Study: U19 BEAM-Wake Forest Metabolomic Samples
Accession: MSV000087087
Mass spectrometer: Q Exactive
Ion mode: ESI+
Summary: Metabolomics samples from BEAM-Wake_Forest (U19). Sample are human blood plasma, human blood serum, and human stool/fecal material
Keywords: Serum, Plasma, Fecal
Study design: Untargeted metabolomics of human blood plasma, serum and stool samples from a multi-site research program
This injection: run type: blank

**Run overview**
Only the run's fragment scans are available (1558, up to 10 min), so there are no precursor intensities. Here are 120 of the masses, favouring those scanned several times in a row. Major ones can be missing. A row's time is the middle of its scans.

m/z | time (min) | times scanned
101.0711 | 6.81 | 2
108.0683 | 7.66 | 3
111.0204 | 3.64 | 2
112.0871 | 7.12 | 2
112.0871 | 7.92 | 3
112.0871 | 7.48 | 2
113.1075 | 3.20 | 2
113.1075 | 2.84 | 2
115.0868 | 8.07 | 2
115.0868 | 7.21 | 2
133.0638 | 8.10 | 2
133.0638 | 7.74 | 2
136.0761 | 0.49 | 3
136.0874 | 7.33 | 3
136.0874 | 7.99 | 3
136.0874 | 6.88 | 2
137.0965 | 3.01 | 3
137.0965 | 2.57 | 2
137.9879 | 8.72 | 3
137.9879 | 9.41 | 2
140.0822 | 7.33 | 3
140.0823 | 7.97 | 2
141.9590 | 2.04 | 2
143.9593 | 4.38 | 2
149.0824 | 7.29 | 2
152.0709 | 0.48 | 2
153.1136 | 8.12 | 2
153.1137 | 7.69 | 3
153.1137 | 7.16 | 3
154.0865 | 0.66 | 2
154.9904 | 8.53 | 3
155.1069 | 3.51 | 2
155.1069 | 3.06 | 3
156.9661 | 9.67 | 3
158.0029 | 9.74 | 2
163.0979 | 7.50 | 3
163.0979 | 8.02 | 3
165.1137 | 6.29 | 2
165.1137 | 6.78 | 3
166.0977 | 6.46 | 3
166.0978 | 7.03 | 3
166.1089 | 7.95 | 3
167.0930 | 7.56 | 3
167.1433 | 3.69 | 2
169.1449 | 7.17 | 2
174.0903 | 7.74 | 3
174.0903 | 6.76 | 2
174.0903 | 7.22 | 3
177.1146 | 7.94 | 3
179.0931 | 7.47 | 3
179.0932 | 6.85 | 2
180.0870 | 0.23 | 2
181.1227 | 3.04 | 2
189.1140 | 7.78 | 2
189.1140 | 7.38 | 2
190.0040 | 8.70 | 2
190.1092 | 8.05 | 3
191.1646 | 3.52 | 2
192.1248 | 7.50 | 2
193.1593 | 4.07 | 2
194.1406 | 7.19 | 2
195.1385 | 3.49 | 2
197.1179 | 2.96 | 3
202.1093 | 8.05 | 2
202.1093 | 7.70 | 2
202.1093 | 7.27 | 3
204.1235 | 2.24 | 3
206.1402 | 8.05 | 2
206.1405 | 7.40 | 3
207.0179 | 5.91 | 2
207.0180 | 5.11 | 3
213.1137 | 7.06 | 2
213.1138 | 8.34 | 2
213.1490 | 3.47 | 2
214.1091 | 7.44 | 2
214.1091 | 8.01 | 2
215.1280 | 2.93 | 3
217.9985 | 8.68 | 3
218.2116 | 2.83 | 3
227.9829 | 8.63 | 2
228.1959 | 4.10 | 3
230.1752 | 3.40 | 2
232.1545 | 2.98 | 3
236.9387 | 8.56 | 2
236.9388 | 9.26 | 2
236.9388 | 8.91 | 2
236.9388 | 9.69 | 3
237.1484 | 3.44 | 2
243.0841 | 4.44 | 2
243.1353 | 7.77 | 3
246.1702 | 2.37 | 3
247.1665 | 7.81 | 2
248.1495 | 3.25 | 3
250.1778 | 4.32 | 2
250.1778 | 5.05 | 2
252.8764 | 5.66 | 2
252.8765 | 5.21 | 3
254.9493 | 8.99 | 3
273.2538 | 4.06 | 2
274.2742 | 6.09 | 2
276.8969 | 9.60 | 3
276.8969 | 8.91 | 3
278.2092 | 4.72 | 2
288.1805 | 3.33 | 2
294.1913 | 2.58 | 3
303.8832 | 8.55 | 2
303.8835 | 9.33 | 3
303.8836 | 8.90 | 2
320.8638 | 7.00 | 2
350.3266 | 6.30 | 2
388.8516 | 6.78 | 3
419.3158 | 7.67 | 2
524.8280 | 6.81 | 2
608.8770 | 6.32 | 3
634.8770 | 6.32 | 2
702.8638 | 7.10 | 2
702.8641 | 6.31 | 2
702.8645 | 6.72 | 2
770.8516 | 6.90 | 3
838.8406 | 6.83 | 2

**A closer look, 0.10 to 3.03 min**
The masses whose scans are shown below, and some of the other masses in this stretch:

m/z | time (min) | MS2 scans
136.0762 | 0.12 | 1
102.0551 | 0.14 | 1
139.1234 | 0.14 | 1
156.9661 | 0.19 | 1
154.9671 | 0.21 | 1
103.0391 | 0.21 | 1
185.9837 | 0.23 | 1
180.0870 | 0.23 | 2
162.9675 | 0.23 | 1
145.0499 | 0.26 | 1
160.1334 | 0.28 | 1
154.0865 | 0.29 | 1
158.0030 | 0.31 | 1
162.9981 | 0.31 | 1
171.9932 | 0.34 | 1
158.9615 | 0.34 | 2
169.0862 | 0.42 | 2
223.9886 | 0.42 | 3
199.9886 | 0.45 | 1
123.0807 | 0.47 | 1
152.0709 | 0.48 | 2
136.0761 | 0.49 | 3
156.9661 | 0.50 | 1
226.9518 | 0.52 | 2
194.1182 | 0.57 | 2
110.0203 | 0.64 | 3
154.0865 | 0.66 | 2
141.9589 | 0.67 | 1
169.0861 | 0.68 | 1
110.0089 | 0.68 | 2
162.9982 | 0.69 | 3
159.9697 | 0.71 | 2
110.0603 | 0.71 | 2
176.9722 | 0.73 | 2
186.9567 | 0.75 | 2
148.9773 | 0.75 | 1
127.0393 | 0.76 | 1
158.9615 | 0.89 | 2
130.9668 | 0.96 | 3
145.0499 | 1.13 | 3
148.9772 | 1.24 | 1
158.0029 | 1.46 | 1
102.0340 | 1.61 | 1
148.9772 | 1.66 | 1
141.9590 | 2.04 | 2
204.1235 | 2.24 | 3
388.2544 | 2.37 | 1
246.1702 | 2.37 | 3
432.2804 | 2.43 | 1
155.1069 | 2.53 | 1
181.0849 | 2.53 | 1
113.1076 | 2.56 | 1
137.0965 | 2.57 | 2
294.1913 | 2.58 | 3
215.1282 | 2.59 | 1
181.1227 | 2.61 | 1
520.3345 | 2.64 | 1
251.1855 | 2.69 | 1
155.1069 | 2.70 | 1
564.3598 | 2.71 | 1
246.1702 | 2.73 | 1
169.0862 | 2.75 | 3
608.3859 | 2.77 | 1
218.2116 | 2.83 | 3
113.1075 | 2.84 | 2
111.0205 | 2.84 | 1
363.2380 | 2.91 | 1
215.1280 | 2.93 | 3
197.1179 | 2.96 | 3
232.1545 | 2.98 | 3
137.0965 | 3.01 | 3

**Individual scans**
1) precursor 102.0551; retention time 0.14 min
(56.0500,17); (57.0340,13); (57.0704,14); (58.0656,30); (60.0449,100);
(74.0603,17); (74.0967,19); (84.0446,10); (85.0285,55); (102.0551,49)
Ion formula C4H8NO2+; adduct and structure open. (p = 0.99).
Peak formulas, by exact mass:
  m/z 56.0500 C3H6N+ loss of CH2O2
  m/z 57.0340 C3H5O+ loss of CH3NO
  m/z 58.0656 C3H8N+ loss of CO2
  m/z 60.0449 C2H6NO+ loss of C2H2O
  m/z 74.0603 C3H8NO+ loss of CO
  m/z 84.0446 C4H6NO+ loss of H2O
  m/z 85.0285 C4H5O2+ loss of NH3
  m/z 102.0551 C4H8NO2+ (precursor)

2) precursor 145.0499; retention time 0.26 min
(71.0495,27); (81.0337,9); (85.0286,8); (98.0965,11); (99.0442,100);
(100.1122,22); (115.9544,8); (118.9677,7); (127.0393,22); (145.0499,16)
Ion formula C6H9O4+; adduct and structure open. (p = 1.00).
Peak formulas, by exact mass:
  m/z 71.0495 C4H7O+ loss of C2H2O3
  m/z 81.0337 C5H5O+ loss of CH2O2 + H2O
  m/z 85.0286 C4H5O2+ loss of C2H4O2
  m/z 99.0442 C5H7O2+ loss of CH2O2
  m/z 127.0393 C6H7O3+ loss of H2O
  m/z 145.0499 C6H9O4+ (precursor)

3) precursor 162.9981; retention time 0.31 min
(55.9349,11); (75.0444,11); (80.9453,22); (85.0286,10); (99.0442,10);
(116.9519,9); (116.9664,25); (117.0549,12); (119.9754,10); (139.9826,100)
Likely inorganic or metal-containing ion. (p = 0.65)

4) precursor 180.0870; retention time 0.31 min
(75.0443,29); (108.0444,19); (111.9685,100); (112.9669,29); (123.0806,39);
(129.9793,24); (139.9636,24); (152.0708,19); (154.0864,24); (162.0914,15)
Ion formula C6H14NO5+; adduct and structure open. This scan alone may not settle the call. Some main peaks are unassigned, so the spectrum may be mixed.

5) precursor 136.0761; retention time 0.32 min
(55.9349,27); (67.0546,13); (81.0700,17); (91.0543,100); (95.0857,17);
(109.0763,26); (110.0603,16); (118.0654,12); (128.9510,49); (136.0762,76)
Ion formula C8H10NO+; adduct and structure open. (p = 1.00).
Peak formulas, by exact mass:
  m/z 67.0546 C5H7+ loss of C3H3NO
  m/z 81.0700 C6H9+ loss of C2HNO
  m/z 91.0543 C7H7+ loss of CH3NO
  m/z 110.0603 C6H8NO+ loss of C2H2
  m/z 118.0654 C8H8N+ loss of H2O
  m/z 136.0762 C8H10NO+ (precursor)

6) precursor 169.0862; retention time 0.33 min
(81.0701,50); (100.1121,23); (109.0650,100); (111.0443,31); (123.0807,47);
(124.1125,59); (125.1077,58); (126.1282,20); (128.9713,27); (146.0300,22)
Precursor loses CH2O2 to 123.0807, C2H4O2 to 109.0650. Fragments with one fitting formula: 123.0807 C8H11O+, 111.0443 C6H7O2+, 109.0650 C7H9O+, 81.0701 C6H9+. No formula scored well. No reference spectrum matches.

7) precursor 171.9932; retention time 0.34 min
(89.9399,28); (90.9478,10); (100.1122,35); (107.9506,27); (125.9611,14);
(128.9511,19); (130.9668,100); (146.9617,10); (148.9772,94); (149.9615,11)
Likely inorganic or metal-containing ion. (p = 0.80)

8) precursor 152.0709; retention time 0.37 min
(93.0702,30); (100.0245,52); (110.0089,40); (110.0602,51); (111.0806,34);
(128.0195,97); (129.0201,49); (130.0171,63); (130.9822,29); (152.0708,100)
Likely formula C8H9NO2 ([M+H]+, ion C8H10NO2+).

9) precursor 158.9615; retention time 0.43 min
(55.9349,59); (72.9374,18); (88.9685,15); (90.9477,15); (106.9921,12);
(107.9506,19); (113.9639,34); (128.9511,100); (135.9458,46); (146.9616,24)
Likely salt cluster ion. (p = 0.80)

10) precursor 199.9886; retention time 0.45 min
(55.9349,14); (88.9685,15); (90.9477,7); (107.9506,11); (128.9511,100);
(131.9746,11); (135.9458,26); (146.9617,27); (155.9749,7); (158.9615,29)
Likely inorganic or metal-containing ion. (p = 0.80)

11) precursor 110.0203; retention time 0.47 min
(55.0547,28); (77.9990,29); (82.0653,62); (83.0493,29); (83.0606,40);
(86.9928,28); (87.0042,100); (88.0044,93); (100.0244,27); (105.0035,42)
Likely inorganic or metal-containing ion. (p = 0.91)

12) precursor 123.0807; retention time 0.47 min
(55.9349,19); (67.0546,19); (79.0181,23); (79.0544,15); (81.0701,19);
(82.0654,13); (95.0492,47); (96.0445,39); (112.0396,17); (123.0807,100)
Likely formula C8H10O ([M+H]+, ion C8H11O+).

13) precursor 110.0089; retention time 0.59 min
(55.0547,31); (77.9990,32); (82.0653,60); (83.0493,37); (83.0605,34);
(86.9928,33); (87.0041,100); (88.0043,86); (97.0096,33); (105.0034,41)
Probably not a sample metabolite as such: magnesium adduct ion, MgC3H4NO2+. This scan alone may not settle the call. (p = 0.92)

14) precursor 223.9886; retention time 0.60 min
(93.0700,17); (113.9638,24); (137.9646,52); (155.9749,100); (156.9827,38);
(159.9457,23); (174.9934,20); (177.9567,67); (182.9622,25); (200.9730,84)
Likely inorganic or metal-containing ion. (p = 0.80)

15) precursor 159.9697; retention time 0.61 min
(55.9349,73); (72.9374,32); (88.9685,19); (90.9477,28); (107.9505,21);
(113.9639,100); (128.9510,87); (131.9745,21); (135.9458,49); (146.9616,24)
Likely inorganic or metal-containing ion. (p = 0.80)

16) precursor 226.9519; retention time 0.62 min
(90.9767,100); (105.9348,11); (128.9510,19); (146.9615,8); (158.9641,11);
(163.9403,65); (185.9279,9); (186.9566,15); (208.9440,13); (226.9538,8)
Likely salt cluster ion. (p = 0.80)

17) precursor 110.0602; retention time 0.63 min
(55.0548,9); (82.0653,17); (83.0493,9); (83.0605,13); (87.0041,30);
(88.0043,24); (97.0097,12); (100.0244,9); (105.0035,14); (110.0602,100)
Ion formula C6H8NO+; adduct and structure open. This scan alone may not settle the call.

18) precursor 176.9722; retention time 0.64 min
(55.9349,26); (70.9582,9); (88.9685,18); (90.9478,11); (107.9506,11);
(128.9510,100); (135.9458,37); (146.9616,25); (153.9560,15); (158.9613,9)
Likely inorganic or metal-containing ion. (p = 0.80)

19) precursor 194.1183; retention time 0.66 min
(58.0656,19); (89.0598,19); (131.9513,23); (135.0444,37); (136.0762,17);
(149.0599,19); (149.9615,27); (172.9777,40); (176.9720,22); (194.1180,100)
Ion formula probably C11H16NO2+. This scan alone may not settle the call.

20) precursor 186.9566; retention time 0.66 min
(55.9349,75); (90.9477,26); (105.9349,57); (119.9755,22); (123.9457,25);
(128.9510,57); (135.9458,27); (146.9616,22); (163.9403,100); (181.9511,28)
Likely inorganic or metal-containing ion. (p = 0.80)

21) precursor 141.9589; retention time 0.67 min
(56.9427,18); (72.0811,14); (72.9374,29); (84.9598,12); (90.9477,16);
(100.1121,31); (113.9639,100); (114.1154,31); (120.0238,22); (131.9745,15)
Likely inorganic or metal-containing ion. (p = 0.80)

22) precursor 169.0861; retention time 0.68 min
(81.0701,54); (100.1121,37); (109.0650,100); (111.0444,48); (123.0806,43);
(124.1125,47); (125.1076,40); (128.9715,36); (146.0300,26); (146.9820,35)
Likely formula C9H12O3 ([M+H]+, ion C9H13O3+). Some main peaks are unassigned, so the spectrum may be mixed.

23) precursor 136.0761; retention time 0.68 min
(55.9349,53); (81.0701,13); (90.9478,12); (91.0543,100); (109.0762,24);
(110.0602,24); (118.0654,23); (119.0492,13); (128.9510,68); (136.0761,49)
Ion formula C8H10NO+; adduct and structure open.

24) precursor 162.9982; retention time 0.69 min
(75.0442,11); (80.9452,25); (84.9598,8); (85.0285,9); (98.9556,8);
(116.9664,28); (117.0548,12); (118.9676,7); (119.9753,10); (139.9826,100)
Likely inorganic or metal-containing ion. (p = 0.65)

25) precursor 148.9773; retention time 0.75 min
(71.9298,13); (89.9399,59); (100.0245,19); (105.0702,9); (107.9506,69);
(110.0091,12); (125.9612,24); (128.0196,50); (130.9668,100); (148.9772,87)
Likely inorganic or metal-containing ion. (p = 0.80)

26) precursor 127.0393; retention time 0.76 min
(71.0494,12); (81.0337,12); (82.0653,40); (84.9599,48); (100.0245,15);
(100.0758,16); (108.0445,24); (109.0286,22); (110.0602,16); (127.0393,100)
Ion formula C6H7O3+; adduct and structure open. This scan alone may not settle the call. Some main peaks are unassigned, so the spectrum may be mixed.

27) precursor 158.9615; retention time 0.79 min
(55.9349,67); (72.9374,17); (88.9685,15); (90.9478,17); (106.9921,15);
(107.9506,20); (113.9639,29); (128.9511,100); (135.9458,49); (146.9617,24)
Likely salt cluster ion. (p = 0.80)

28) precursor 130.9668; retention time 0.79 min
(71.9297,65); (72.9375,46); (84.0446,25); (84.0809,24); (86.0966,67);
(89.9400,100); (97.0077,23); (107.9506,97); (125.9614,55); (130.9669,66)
Probably not a sample metabolite as such: iron adduct ion, FeC2H5NO2+. (p = 0.97)

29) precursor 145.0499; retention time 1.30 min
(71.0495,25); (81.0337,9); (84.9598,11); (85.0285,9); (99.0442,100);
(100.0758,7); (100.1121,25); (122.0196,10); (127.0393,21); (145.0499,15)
Ion formula C6H9O4+; adduct and structure open. (p = 1.00).
Peak formulas, by exact mass:
  m/z 71.0495 C4H7O+ loss of C2H2O3
  m/z 81.0337 C5H5O+ loss of CH2O2 + H2O
  m/z 85.0285 C4H5O2+ loss of C2H4O2
  m/z 99.0442 C5H7O2+ loss of CH2O2
  m/z 127.0393 C6H7O3+ loss of H2O
  m/z 145.0499 C6H9O4+ (precursor)

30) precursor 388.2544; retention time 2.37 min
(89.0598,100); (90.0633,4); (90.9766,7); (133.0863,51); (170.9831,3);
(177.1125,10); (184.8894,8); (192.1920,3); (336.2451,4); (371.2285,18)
Octaethylene glycol, OCCOCCOCCOCCOCCOCCOCCOCCO or a close isomer (C16H34O9, [M+NH4]+). (p = 0.91). Likely class: Organooxygen compounds.
Possible structures for C16H34O9 [M+NH4]+ (probability):
  Octaethylene glycol, OCCOCCOCCOCCOCCOCCOCCOCCO 0.44
  not listed 0.56
Peak formulas, by exact mass:
  m/z 89.0598 C4H9O2+
  m/z 133.0863 C6H13O3+
  m/z 177.1125 C8H17O4+
  m/z 371.2285 C16H35O9+ loss of NH3

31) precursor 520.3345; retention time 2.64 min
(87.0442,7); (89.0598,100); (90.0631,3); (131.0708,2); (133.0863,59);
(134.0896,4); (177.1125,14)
Neutral formula C22H46O12 ([M+NH4]+); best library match undecaethylene glycol, SMILES OCCOCCOCCOCCOCCOCCOCCOCCOCCOCCOCCO. Class: Organooxygen compounds.
Peak formulas, by exact mass:
  m/z 87.0442 C4H7O2+
  m/z 89.0598 C4H9O2+ from *CCOCCO
  m/z 131.0708 C6H11O3+
  m/z 133.0863 C6H13O3+ from *CCOCCOCCO
  m/z 177.1125 C8H17O4+ from *CCOCCOCCOCCO

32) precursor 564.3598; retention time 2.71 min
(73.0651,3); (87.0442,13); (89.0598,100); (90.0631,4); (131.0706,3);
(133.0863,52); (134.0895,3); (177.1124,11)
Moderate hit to dodecaethylene glycol, OCCOCCOCCOCCOCCOCCOCCOCCOCCOCCOCCOCCO; C24H50O13 as [M+NH4]+. The formula is firmer than the structure. (Organooxygen compounds).
Peak formulas, by exact mass:
  m/z 73.0651 C4H9O+
  m/z 87.0442 C4H7O2+
  m/z 89.0598 C4H9O2+
  m/z 131.0706 C6H11O3+
  m/z 133.0863 C6H13O3+
  m/z 177.1124 C8H17O4+

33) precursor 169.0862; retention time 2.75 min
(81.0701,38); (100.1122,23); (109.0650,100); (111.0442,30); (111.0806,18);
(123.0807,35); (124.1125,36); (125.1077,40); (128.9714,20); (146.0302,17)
Likely formula C9H12O3 ([M+H]+, ion C9H13O3+). (p = 0.92).
Possible structures for C9H12O3 [M+H]+ (probability):
  3,5-dimethyl-5-(2-oxopropyl)furan-2-one, CC(=O)CC1(C)C=C(C)C(=O)O1 0.10
  3-methyl-2-(3-oxobutyl)-2H-furan-5-one, CC(=O)CCC1OC(=O)C=C1C 0.09
  CC(=O)CCC1=C(C)COC1=O (in silico) 0.06
  not listed 0.75
Peak formulas, by exact mass:
  m/z 81.0701 C6H9+ loss of C3H4O3
  m/z 109.0650 C7H9O+ loss of C2H4O2
  m/z 111.0442 C6H7O2+ loss of C3H6O
  m/z 111.0806 C7H11O+ loss of C2H2O2
  m/z 123.0807 C8H11O+ loss of CH2O2

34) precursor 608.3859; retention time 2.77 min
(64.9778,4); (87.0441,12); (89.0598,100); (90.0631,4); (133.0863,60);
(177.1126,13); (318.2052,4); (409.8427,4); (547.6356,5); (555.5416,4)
HO-PEG13-OH, OCCOCCOCCOCCOCCOCCOCCOCCOCCOCCOCCOCCOCCO; C26H54O14, [M+NH4]+. No standard was run. (p = 0.95). Likely class: Organooxygen compounds.
Possible structures for C26H54O14 [M+NH4]+ (probability):
  HO-PEG13-OH, OCCOCCOCCOCCOCCOCCOCCOCCOCCOCCOCCOCCOCCO 0.95
  not listed 0.05
Peak formulas, by exact mass:
  m/z 87.0441 C4H7O2+
  m/z 89.0598 C4H9O2+ from *CCOCCO
  m/z 133.0863 C6H13O3+ from *CCOCCOCCO
  m/z 177.1126 C8H17O4+ from *CCOCCOCCOCCO

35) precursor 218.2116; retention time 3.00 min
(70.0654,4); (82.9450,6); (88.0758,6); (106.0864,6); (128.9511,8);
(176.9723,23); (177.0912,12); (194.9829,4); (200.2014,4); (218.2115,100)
Ion formula C12H28NO2+; adduct and structure open.

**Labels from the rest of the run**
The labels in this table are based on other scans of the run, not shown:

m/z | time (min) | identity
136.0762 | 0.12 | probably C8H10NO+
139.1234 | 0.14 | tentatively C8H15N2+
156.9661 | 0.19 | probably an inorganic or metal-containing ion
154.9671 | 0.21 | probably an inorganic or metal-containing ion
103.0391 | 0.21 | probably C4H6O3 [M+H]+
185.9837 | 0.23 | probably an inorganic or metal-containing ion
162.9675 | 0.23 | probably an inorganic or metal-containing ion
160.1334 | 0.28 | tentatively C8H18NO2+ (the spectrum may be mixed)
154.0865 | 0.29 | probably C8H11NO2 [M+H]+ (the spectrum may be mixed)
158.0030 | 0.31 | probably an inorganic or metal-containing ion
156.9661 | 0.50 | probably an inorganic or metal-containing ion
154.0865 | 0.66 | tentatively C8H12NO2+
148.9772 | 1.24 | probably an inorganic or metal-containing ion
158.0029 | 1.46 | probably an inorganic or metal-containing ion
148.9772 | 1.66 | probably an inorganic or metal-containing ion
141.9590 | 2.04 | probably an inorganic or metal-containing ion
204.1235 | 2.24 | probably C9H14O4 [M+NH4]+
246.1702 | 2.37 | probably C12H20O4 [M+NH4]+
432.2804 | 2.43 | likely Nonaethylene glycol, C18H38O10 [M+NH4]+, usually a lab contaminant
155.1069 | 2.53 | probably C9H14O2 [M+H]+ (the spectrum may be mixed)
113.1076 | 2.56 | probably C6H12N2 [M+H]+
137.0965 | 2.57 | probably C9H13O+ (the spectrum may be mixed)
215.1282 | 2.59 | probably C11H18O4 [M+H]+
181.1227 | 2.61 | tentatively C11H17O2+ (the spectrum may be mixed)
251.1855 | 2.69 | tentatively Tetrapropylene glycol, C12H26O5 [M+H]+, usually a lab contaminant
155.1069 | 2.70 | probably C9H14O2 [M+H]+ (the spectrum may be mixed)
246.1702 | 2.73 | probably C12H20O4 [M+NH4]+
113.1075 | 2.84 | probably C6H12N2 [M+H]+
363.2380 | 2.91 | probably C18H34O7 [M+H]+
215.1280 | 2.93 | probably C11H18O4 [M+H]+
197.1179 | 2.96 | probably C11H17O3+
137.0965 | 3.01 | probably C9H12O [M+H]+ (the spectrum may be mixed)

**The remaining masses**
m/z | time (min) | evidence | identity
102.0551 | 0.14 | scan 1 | C4H8NO2+
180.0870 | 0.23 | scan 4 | probably C6H14NO5+ (the spectrum may be mixed)
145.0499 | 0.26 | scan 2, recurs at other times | C6H9O4+ (perhaps background, or a peak's tail)
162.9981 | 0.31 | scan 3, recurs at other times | probably an inorganic or metal-containing ion (perhaps background, or a peak's tail)
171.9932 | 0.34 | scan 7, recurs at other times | probably an inorganic or metal-containing ion (perhaps background, or a peak's tail)
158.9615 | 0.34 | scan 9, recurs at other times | probably a salt cluster ion (perhaps background, or a peak's tail)
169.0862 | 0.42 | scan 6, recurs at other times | no label (perhaps background, or a peak's tail)
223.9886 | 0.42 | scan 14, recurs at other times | probably an inorganic or metal-containing ion (perhaps background, or a peak's tail)
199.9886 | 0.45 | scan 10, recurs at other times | probably an inorganic or metal-containing ion (perhaps background, or a peak's tail)
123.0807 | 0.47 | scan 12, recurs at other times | probably C8H10O [M+H]+ (perhaps background, or a peak's tail)
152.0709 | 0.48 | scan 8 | probably C8H9NO2 [M+H]+
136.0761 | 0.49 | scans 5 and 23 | C8H10NO+
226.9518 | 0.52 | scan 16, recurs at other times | probably a salt cluster ion (perhaps background, or a peak's tail)
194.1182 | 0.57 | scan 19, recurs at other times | tentatively C11H16NO2+ (perhaps background, or a peak's tail)
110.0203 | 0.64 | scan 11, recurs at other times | probably an inorganic or metal-containing ion (perhaps background, or a peak's tail)
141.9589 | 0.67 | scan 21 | probably an inorganic or metal-containing ion
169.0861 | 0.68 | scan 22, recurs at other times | probably C9H12O3 [M+H]+ (the spectrum may be mixed) (perhaps background, or a peak's tail)
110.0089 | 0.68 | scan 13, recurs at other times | probably a magnesium adduct ion (perhaps background, or a peak's tail)
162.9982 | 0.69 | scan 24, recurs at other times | probably an inorganic or metal-containing ion (perhaps background, or a peak's tail)
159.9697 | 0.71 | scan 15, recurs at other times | probably an inorganic or metal-containing ion (perhaps background, or a peak's tail)
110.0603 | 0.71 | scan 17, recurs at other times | probably C6H8NO+ (perhaps background, or a peak's tail)
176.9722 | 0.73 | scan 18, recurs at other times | probably an inorganic or metal-containing ion (perhaps background, or a peak's tail)
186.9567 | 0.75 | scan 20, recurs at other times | probably an inorganic or metal-containing ion (perhaps background, or a peak's tail)
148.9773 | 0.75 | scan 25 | probably an inorganic or metal-containing ion
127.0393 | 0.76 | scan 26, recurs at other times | probably C6H7O3+ (the spectrum may be mixed) (perhaps background, or a peak's tail)
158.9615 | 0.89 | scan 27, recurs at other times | probably a salt cluster ion (perhaps background, or a peak's tail)
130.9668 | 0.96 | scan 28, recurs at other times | probably an iron adduct ion (perhaps background, or a peak's tail)
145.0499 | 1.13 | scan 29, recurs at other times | C6H9O4+ (perhaps background, or a peak's tail)
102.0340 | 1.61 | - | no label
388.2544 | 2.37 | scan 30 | Octaethylene glycol or an isomer, C16H34O9 [M+NH4]+, usually a lab contaminant
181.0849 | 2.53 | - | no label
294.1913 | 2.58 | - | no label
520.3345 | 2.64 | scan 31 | putatively undecaethylene glycol, C22H46O12 [M+NH4]+, usually a lab contaminant
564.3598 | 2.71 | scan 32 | tentatively dodecaethylene glycol or an isomer, C24H50O13 [M+NH4]+, usually a lab contaminant
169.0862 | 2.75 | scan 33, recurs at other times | probably C9H12O3 [M+H]+ (perhaps background, or a peak's tail)
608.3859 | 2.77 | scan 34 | HO-PEG13-OH, C26H54O14 [M+NH4]+, usually a lab contaminant
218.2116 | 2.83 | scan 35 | probably C12H28NO2+
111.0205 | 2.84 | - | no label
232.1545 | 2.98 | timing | probably [M+NH4]+ of the molecule that gives 215.1280 (C11H18O4)

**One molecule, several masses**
- At 2.93 min, 2 masses probably come from one molecule, C11H18O4: 215.1280 [M+H]+ and 232.1545 [M+NH4]+.